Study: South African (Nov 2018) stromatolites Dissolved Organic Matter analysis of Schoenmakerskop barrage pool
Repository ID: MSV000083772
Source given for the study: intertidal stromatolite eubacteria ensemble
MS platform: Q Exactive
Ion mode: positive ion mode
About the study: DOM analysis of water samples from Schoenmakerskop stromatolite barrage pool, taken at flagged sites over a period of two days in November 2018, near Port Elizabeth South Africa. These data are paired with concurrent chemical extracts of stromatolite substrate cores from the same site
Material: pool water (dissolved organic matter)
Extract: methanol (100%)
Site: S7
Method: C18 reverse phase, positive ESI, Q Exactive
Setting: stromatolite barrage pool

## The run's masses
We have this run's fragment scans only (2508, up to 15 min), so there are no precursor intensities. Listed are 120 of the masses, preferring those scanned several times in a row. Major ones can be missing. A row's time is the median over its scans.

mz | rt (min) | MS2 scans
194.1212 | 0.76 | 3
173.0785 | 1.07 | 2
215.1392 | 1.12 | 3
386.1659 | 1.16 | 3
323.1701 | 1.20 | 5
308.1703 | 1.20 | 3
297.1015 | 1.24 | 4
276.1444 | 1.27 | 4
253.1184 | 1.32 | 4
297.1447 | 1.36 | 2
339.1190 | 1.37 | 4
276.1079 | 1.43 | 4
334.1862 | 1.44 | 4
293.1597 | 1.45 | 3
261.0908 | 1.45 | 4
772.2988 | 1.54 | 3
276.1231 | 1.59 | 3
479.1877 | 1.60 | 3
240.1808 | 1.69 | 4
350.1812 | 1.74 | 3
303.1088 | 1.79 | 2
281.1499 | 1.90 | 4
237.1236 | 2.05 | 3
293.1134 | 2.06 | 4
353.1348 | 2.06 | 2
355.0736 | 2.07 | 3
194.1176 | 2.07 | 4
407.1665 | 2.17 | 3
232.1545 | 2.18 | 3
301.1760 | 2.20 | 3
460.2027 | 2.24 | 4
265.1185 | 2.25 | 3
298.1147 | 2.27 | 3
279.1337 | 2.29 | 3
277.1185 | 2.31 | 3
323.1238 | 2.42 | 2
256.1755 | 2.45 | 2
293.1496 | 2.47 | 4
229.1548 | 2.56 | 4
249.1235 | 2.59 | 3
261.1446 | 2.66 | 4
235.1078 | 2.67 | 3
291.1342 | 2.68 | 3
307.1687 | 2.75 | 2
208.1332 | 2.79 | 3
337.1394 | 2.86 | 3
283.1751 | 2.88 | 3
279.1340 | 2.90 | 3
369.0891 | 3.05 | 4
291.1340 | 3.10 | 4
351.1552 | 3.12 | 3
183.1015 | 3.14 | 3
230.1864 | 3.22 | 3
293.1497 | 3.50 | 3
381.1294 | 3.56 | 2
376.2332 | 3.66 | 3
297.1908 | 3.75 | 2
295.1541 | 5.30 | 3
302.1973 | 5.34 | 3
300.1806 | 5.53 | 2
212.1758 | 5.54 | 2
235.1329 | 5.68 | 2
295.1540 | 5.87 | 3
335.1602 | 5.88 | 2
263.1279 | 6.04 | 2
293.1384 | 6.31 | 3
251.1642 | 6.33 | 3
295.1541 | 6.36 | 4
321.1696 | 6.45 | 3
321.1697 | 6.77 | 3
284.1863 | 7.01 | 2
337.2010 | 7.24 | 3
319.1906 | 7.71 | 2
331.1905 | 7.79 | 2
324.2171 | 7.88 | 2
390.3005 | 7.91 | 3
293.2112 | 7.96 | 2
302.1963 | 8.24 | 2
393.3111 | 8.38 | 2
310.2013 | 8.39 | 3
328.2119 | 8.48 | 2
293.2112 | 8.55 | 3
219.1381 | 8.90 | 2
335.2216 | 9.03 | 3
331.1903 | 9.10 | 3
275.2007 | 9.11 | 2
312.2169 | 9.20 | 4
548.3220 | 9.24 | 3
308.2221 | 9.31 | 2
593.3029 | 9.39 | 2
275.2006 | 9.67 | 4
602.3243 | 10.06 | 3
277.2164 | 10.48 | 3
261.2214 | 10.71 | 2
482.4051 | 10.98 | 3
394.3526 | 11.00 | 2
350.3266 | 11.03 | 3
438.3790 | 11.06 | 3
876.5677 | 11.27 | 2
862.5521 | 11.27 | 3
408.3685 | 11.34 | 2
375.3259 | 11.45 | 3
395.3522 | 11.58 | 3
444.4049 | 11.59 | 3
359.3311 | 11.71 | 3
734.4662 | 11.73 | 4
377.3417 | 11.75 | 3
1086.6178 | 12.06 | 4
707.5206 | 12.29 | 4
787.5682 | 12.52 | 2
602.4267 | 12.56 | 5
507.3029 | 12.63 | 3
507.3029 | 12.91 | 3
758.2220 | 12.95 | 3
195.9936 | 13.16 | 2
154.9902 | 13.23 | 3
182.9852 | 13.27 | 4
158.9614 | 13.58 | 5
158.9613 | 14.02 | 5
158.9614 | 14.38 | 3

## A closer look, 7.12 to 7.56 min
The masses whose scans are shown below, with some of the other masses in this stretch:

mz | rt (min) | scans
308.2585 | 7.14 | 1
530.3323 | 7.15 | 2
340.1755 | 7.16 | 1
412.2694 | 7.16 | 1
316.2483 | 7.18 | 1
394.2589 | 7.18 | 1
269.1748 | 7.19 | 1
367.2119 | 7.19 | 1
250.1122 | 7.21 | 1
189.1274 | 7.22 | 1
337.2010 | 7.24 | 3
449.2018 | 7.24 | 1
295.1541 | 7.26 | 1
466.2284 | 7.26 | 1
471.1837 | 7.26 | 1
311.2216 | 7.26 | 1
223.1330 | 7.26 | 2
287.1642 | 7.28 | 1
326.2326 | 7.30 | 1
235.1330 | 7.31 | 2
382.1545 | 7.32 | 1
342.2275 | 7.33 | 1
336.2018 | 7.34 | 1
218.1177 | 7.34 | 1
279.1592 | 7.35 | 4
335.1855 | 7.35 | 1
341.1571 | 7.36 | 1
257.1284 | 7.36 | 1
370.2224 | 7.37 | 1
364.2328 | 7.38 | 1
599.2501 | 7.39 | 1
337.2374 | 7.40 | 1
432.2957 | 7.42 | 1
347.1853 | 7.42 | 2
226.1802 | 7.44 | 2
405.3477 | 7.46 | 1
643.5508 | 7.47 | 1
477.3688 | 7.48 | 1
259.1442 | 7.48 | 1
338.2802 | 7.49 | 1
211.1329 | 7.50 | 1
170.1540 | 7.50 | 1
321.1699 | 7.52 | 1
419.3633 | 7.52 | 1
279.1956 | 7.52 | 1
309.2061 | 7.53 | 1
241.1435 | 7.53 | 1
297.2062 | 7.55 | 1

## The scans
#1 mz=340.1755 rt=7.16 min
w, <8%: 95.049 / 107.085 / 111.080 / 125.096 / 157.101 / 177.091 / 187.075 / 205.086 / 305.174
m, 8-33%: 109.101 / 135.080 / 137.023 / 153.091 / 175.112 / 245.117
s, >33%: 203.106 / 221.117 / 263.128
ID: Ion C17H26NO6+, likely [M+NH4]+ of C17H22O6; structure open.
Assigned peaks: 95.049 C6H7O+ | 107.085 C8H11+ | 109.101 C8H13+ | 111.080 C7H11O+ | 125.096 C8H13O+ | 137.023 C7H5O3+ | 153.091 C9H13O2+ | 157.101 C12H13+ | 175.112 C12H15O+ | 177.091 C11H13O2+ | 187.075 C12H11O2+ | 203.106 C13H15O2+ | 205.086 C12H13O3+ | 221.117 C13H17O3+ | 245.117 C15H17O3+ | 263.128 C15H19O4+ loss of C2H7NO2

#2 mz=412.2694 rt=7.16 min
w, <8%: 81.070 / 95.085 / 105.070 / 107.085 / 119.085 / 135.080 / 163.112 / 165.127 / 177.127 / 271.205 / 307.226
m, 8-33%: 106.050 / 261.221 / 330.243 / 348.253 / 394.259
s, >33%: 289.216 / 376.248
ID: Ion C22H38NO6+, likely [M+H]+ of C22H37NO6; structure open.
Assigned peaks: 81.070 C6H9+ | 95.085 C7H11+ | 105.070 C8H9+ | 106.050 C3H8NO3+ | 107.085 C8H11+ | 119.085 C9H11+ | 163.112 C11H15O+ | 165.127 C11H17O+ | 177.127 C12H17O+ | 261.221 C18H29O+ | 271.205 C19H27O+ | 289.216 C19H29O2+ | 307.226 C19H31O3+ | 330.243 C21H32NO2+ | 348.253 C21H34NO3+ loss of CH2O2 + H2O | 376.248 C22H34NO4+ loss of 2 H2O | 394.259 C22H36NO5+ loss of H2O

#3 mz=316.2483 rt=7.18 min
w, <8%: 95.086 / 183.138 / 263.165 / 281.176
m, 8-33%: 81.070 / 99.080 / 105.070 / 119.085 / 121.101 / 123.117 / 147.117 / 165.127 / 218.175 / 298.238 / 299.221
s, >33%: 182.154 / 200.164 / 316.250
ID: The ion is C17H34NO4+.
Assigned peaks: 81.070 C6H9+ | 95.086 C7H11+ | 99.080 C6H11O+ | 105.070 C8H9+ | 119.085 C9H11+ | 123.117 C9H15+ | 147.117 C11H15+ | 165.127 C11H17O+ | 182.154 C11H20NO+ | 183.138 C11H19O2+ | 200.164 C11H22NO2+ | 218.175 C11H24NO3+ loss of C6H10O | 298.238 C17H32NO3+ loss of H2O | 299.221 C17H31O4+ loss of NH3 | 316.250 C17H34NO4+ (precursor)

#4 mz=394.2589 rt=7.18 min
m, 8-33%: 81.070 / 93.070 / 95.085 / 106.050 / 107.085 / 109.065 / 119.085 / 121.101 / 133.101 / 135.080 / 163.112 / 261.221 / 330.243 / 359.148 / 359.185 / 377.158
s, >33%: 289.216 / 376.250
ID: Comes out with scan 2, and the two masses fit one molecule, C22H37NO6, as [M+H]+ there and [M+H-H2O]+ here. So this ion is probably C22H36NO5+.
Assigned peaks: 81.070 C6H9+ | 93.070 C7H9+ | 95.085 C7H11+ | 106.050 C3H8NO3+ | 107.085 C8H11+ | 109.065 C7H9O+ | 119.085 C9H11+ | 163.112 C11H15O+ | 261.221 C18H29O+ | 289.216 C19H29O2+ | 330.243 C21H32NO2+ loss of CH2O2 + H2O

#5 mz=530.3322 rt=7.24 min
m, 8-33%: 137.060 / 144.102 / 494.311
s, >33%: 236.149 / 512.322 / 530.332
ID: Tentative composition C27H48NO9+.
Assigned peaks: 137.060 C8H9O2+ | 144.102 C7H14NO2+ | 236.149 C10H22NO5+ | 494.311 C27H44NO7+ loss of 2 H2O | 512.322 C27H46NO8+ loss of H2O | 530.332 C27H48NO9+ (precursor)

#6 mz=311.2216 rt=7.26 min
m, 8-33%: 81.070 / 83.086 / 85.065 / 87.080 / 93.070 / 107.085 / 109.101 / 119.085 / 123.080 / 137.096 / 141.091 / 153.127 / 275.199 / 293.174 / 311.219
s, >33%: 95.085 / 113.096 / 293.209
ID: The ion is C18H31O4+.
Assigned peaks: 81.070 C6H9+ | 83.086 C6H11+ | 85.065 C5H9O+ | 87.080 C5H11O+ | 93.070 C7H9+ | 95.085 C7H11+ | 107.085 C8H11+ | 109.101 C8H13+ | 113.096 C7H13O+ | 119.085 C9H11+ | 137.096 C9H13O+ | 141.091 C8H13O2+ | 153.127 C10H17O+ | 311.219 C18H31O4+ (precursor)

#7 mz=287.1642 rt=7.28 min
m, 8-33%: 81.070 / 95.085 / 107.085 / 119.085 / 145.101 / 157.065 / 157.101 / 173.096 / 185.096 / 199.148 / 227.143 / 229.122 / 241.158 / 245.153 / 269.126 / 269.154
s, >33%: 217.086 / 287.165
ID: The ion is C18H23O3+.
Assigned peaks: 81.070 C6H9+ | 95.085 C7H11+ | 107.085 C8H11+ | 119.085 C9H11+ | 157.065 C11H9O+ | 157.101 C12H13+ | 173.096 C12H13O+ | 185.096 C13H13O+ | 199.148 C15H19+ loss of C3H4O3 | 217.086 C13H13O3+ loss of C5H10 | 227.143 C16H19O+ loss of C2H4O2 | 229.122 C15H17O2+ loss of C3H6O | 241.158 C17H21O+ loss of CH2O2 | 245.153 C16H21O2+ loss of C2H2O | 269.154 C18H21O2+ loss of H2O | 287.165 C18H23O3+ (precursor)

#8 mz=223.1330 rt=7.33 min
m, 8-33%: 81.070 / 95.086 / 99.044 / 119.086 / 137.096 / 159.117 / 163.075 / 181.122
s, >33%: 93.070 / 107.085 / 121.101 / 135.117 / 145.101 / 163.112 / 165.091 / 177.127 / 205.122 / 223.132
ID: Level 3: related to the [M+H-H2O]+ ion of 2-(6-hydroxy-6-methyloctyl)-2H-furan-5-one, CCC(C)(O)CCCCCC1C=CC(=O)O1, with +O -H2 (+13.9793 Da). 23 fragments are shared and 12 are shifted. That gives C13H19O3+. The scaffold is a hypothesis.
Assigned peaks: 81.070 C6H9+ | 93.070 C7H9+ | 95.086 C7H11+ | 99.044 C5H7O2+ | 107.085 C8H11+ | 119.086 C9H11+ | 135.117 C10H15+ loss of C3H4O3 | 137.096 C9H13O+ loss of C4H6O2 | 163.075 C10H11O2+ loss of C3H8O | 163.112 C11H15O+ loss of C2H4O2 | 177.127 C12H17O+ loss of CH2O2 | 205.122 C13H17O2+ loss of H2O | 223.132 C13H19O3+ (precursor)

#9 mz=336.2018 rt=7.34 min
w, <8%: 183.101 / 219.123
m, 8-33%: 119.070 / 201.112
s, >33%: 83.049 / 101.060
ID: The ion is C15H30NO7+.
Assigned peaks: 83.049 C5H7O+ | 101.060 C5H9O2+ | 119.070 C5H11O3+ | 183.101 C10H15O3+ | 201.112 C10H17O4+ | 219.123 C10H19O5+

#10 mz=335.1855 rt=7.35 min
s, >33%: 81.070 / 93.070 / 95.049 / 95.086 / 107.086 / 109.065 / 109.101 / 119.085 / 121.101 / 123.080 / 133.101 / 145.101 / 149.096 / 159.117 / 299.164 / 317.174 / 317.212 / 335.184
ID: The ion is C19H27O5+.
Assigned peaks: 81.070 C6H9+ | 93.070 C7H9+ | 95.049 C6H7O+ | 95.086 C7H11+ | 107.086 C8H11+ | 109.065 C7H9O+ | 109.101 C8H13+ | 119.085 C9H11+ | 149.096 C10H13O+ | 159.117 C12H15+ | 299.164 C19H23O3+ loss of 2 H2O | 317.174 C19H25O4+ loss of H2O | 335.184 C19H27O5+ (precursor)

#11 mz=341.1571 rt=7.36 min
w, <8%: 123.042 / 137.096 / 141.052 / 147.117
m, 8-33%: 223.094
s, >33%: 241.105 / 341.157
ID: Ion C15H26NaO7+, likely [M+Na]+ of C15H26O7; structure open.
Assigned peaks: 123.042 C5H8NaO2+ | 137.096 C9H13O+ | 141.052 C5H10NaO3+ | 147.117 C11H15+ | 223.094 C10H16NaO4+ | 241.105 C10H18NaO5+ | 341.157 C15H26NaO7+ (precursor)

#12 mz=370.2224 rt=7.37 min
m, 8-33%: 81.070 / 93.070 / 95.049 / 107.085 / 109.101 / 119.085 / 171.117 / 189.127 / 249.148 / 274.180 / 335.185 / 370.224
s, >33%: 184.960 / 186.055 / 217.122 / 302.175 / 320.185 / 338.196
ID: The ion is C19H32NO6+. This scan alone may not settle the call.
Assigned peaks: 81.070 C6H9+ | 93.070 C7H9+ | 95.049 C6H7O+ | 107.085 C8H11+ | 109.101 C8H13+ | 119.085 C9H11+ | 171.117 C13H15+ | 186.055 C11H8NO2+ | 189.127 C13H17O+ | 249.148 C15H21O3+ | 274.180 C17H24NO2+ | 302.175 C18H24NO3+ | 320.185 C18H26NO4+ | 335.185 C19H27O5+ loss of H2O + NH3 | 338.196 C18H28NO5+ loss of CH4O | 370.224 C19H32NO6+ (precursor)

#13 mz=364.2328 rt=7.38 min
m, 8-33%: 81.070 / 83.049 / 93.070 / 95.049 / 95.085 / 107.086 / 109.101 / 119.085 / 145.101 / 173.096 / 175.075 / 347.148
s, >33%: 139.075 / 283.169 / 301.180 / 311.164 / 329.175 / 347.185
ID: Small ions: 119.085 C9H11+, 109.101 C8H13+, 107.086 C8H11+, 95.085 C7H11+, 95.049 C6H7O+, 93.070 C7H9+, 83.049 C5H7O+, 81.070 C6H9+.

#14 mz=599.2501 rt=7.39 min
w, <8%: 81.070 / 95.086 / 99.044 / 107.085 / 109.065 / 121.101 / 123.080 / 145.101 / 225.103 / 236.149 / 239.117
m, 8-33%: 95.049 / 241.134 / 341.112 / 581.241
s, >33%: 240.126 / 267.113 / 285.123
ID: Ion C33H35N4O7+, likely [M+H]+ of C33H34N4O7; structure open.
Assigned peaks: 81.070 C6H9+ | 95.049 C6H7O+ | 95.086 C7H11+ | 99.044 C5H7O2+ | 107.085 C8H11+ | 109.065 C7H9O+ | 225.103 C14H13N2O+ | 236.149 C10H22NO5+ | 239.117 C15H15N2O+ | 240.126 C15H16N2O+• | 241.134 C15H17N2O+ | 267.113 C16H15N2O2+ | 285.123 C16H17N2O3+ | 581.241 C33H33N4O6+ loss of H2O
Candidates for C33H34N4O7 [M+H]+, with the chance of each: C=CC1=C(C)C(=Cc2[nH]c(C(=O)c3[nH]c(C=C4NC(=O)C(C)=C4CCC(=O)O)c(CCC(=O)O)c3C)c(C)c2C=C)NC1=O: 5% | C=CC1=C(C)C(=O)NC1=Cc1[nH]c(C(=O)c2[nH]c(C=C3NC(=O)C(C)=C3CCC(=O)O)c(CCC(=O)O)c2C)c(C=C)c1C: 5% | C=CC1=C(C)C(=Cc2[nH]c(C(=O)c3[nH]c(C=C4NC(=O)C(C)=C4C=C)c(C)c3CCC(=O)O)c(CCC(=O)O)c2C)NC1=O: 3% | not listed: 87%

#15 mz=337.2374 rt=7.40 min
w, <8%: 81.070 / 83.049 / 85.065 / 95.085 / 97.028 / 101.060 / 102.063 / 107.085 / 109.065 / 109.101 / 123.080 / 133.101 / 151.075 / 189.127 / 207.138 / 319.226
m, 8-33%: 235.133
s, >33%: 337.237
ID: The ion is C20H33O4+.
Assigned peaks: 81.070 C6H9+ | 83.049 C5H7O+ | 85.065 C5H9O+ | 95.085 C7H11+ | 97.028 C5H5O2+ | 101.060 C5H9O2+ | 107.085 C8H11+ | 109.065 C7H9O+ | 109.101 C8H13+ | 151.075 C9H11O2+ | 189.127 C13H17O+ | 207.138 C13H19O2+ | 235.133 C14H19O3+ | 319.226 C20H31O3+ loss of H2O | 337.237 C20H33O4+ (precursor)

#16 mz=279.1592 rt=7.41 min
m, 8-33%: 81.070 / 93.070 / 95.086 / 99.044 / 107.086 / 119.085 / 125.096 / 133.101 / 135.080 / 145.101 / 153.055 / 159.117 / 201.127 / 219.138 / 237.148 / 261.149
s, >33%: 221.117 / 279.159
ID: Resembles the [M+H-H2O]+ spectrum of artemisinin (CC1CCC2C(C)C(=O)OC3OC4(C)CCC1C32OO4, m/z 265.1434); the precursor differs by +CH2. 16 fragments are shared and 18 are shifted. Ion formula C16H23O4+. The scaffold is a hypothesis.
Assigned peaks: 81.070 C6H9+ | 93.070 C7H9+ | 95.086 C7H11+ | 107.086 C8H11+ | 119.085 C9H11+ | 159.117 C12H15+ | 201.127 C14H17O+ loss of C2H6O3 | 219.138 C14H19O2+ loss of C2H4O2 | 221.117 C13H17O3+ loss of C3H6O | 237.148 C14H21O3+ loss of C2H2O | 261.149 C16H21O3+ loss of H2O | 279.159 C16H23O4+ (precursor)

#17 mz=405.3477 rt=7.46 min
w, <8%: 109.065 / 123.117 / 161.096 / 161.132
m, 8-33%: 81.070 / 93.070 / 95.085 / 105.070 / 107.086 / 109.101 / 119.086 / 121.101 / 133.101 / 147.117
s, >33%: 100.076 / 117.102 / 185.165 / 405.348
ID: Tentative composition C25H45N2O2+.
Assigned peaks: 81.070 C6H9+ | 93.070 C7H9+ | 95.085 C7H11+ | 100.076 C5H10NO+ | 105.070 C8H9+ | 107.086 C8H11+ | 109.065 C7H9O+ | 109.101 C8H13+ | 117.102 C5H13N2O+ | 119.086 C9H11+ | 123.117 C9H15+ | 147.117 C11H15+ | 161.096 C11H13O+ | 161.132 C12H17+ | 185.165 C10H21N2O+ | 405.348 C25H45N2O2+ (precursor)

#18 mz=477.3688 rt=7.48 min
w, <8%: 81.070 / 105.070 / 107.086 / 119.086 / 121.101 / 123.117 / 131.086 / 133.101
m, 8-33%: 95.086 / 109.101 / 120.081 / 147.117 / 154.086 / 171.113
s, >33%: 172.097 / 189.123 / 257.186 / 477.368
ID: Ion C28H49N2O4+, likely [M+H]+ of C28H48N2O4; structure open.
Assigned peaks: 81.070 C6H9+ | 95.086 C7H11+ | 105.070 C8H9+ | 107.086 C8H11+ | 109.101 C8H13+ | 119.086 C9H11+ | 120.081 C8H10N+ | 123.117 C9H15+ | 131.086 C10H11+ | 147.117 C11H15+ | 154.086 C8H12NO2+ | 171.113 C8H15N2O2+ | 172.097 C8H14NO3+ | 189.123 C8H17N2O3+ | 257.186 C13H25N2O3+ | 477.368 C28H49N2O4+ (precursor)

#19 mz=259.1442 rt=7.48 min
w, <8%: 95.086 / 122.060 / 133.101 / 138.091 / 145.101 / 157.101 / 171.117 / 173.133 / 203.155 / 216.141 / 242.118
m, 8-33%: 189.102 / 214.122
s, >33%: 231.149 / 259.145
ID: The ion is C15H19N2O2+.
Assigned peaks: 95.086 C7H11+ | 122.060 C7H8NO+ | 138.091 C8H12NO+ | 157.101 C12H13+ | 171.117 C13H15+ loss of C2H4N2O2 | 173.133 C13H17+ loss of C2H2N2O2 | 189.102 C11H13N2O+ loss of C4H6O | 203.155 C13H19N2+ loss of C2O2 | 214.122 C14H16NO+ loss of CH3NO | 231.149 C14H19N2O+ loss of CO | 242.118 C15H16NO2+ loss of NH3 | 259.145 C15H19N2O2+ (precursor)

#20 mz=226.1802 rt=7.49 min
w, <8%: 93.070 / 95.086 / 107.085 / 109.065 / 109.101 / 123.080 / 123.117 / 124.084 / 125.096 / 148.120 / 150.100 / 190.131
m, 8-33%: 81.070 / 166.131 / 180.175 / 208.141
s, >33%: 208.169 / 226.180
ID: The ion is C13H24NO2+.
Assigned peaks: 81.070 C6H9+ | 93.070 C7H9+ | 95.086 C7H11+ | 107.085 C8H11+ | 109.065 C7H9O+ | 109.101 C8H13+ | 123.117 C9H15+ | 125.096 C8H13O+ | 180.175 C12H22N+ loss of CH2O2 | 208.169 C13H22NO+ loss of H2O | 226.180 C13H24NO2+ (precursor)

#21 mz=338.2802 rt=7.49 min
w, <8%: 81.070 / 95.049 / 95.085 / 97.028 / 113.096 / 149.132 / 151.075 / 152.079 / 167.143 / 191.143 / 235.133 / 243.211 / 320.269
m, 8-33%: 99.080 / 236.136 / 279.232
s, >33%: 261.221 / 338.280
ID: Losses from the precursor: H2O to 320.269. Small ions: 167.143 C11H19O+, 151.075 C9H11O2+, 149.132 C11H17+, 113.096 C7H13O+, 99.080 C6H11O+, 97.028 C5H5O2+, 95.085 C7H11+, 95.049 C6H7O+, 81.070 C6H9+.

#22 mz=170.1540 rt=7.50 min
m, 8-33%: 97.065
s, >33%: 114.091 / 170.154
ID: Ion C10H20NO+, likely [M+H]+ of C10H19NO; structure open.
Assigned peaks: 97.065 C6H9O+ loss of C4H11N | 114.091 C6H12NO+ loss of C4H8 | 170.154 C10H20NO+ (precursor)
Candidates for C10H19NO [M+H]+, with the chance of each: N-(2-methylpropyl)hex-2-enamide, CCCC=CC(=O)NCC(C)C: 28% | N-butan-2-ylhex-2-enamide, CCCC=CC(=O)NC(C)CC: 4% | CC(C)C=CC(=O)NCC(C)C (in silico): 3% | not listed: 65%

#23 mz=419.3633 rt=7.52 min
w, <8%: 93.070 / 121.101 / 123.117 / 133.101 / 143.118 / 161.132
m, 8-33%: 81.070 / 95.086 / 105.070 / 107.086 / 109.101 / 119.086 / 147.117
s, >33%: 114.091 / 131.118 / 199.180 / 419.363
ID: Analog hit: a known compound | CC(=O)NCCCCNC(C)C1CCC2C3CCC4CC(O)CCC4(C)C3CCC12C | [M+H]+ | delta -14.0157 | -CH2. (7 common, 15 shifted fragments) Formula C26H46N2O2, [M+H]+. The link is tentative.
Assigned peaks: 81.070 C6H9+ | 93.070 C7H9+ | 95.086 C7H11+ | 105.070 C8H9+ | 107.086 C8H11+ | 109.101 C8H13+ | 114.091 C6H12NO+ | 119.086 C9H11+ | 123.117 C9H15+ | 131.118 C6H15N2O+ | 147.117 C11H15+ | 161.132 C12H17+ | 419.363 C26H47N2O2+ (precursor)

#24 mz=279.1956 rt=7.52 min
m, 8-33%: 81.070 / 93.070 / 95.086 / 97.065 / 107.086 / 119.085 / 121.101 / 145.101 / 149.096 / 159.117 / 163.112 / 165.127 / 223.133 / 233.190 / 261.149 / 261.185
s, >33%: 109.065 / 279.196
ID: The ion is C17H27O3+.
Assigned peaks: 81.070 C6H9+ | 93.070 C7H9+ | 95.086 C7H11+ | 97.065 C6H9O+ | 107.086 C8H11+ | 109.065 C7H9O+ | 119.085 C9H11+ | 149.096 C10H13O+ | 159.117 C12H15+ | 163.112 C11H15O+ | 165.127 C11H17O+ | 223.133 C13H19O3+ loss of C4H8 | 233.190 C16H25O+ loss of CH2O2 | 261.185 C17H25O2+ loss of H2O | 279.196 C17H27O3+ (precursor)

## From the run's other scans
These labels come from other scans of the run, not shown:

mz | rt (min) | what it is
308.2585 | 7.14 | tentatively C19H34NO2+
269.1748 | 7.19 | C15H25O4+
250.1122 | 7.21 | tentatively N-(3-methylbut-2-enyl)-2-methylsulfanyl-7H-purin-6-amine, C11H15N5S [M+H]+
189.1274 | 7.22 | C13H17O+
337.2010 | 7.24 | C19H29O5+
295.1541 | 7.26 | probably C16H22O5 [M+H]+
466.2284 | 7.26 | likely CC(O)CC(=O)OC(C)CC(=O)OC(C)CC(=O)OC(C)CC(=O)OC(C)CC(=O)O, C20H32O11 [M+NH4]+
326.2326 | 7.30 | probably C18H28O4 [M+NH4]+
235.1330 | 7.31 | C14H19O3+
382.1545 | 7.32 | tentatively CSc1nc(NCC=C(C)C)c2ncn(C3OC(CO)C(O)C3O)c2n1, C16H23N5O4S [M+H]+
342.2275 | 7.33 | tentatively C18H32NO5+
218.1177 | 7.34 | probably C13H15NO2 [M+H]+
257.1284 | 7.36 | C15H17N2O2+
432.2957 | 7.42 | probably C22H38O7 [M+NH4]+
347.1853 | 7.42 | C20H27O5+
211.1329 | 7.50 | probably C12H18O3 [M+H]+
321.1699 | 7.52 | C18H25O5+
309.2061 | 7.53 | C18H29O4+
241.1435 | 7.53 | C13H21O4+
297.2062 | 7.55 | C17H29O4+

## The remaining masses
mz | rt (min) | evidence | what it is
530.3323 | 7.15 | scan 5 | tentatively C27H48NO9+
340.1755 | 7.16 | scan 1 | probably C17H22O6 [M+NH4]+
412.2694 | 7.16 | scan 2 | probably C22H37NO6 [M+H]+
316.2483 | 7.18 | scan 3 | C17H34NO4+
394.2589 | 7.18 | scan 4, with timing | probably [M+H-H2O]+ of the molecule that gives 412.2694 (C22H37NO6)
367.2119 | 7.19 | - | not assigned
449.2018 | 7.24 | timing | probably [M+H]+ of the molecule that gives 466.2284 (C20H32O11)
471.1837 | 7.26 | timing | probably [M+Na]+ of the molecule that gives 466.2284 (C20H32O11)
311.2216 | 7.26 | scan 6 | C18H31O4+
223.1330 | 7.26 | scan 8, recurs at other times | C13H19O3+ (perhaps background, or a peak's tail)
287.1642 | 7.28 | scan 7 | C18H23O3+
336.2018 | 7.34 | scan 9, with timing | probably [M+NH4]+ of the molecule that gives 341.1571 (C15H26O7)
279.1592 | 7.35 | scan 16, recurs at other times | C16H23O4+ (perhaps background, or a peak's tail)
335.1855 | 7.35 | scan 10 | C19H27O5+
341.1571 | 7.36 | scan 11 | probably C15H26O7 [M+Na]+
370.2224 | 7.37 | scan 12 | probably C19H32NO6+
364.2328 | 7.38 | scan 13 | not assigned
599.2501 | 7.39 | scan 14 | probably C33H34N4O7 [M+H]+
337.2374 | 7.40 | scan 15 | C20H33O4+
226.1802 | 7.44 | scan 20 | C13H24NO2+
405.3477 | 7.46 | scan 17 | tentatively C25H45N2O2+
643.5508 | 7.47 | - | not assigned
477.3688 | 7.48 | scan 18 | probably C28H48N2O4 [M+H]+
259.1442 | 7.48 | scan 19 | C15H19N2O2+
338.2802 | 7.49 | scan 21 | not assigned
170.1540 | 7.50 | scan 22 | probably C10H19NO [M+H]+
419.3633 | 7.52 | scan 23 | probably C26H46N2O2 [M+H]+
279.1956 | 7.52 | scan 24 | C17H27O3+

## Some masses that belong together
- At 7.16 min, 2 masses probably come from one molecule, C22H37NO6: 412.2694 [M+H]+ and 394.2589 [M+H-H2O]+.
- At 7.26 min, 3 masses probably come from one molecule, likely CC(O)CC(=O)OC(C)CC(=O)OC(C)CC(=O)OC(C)CC(=O)OC(C)CC(=O)O (C20H32O11): 466.2284 [M+NH4]+, 449.2018 [M+H]+ and 471.1837 [M+Na]+.
- At 7.36 min, 2 masses probably come from one molecule, C15H26O7: 341.1571 [M+Na]+ and 336.2018 [M+NH4]+.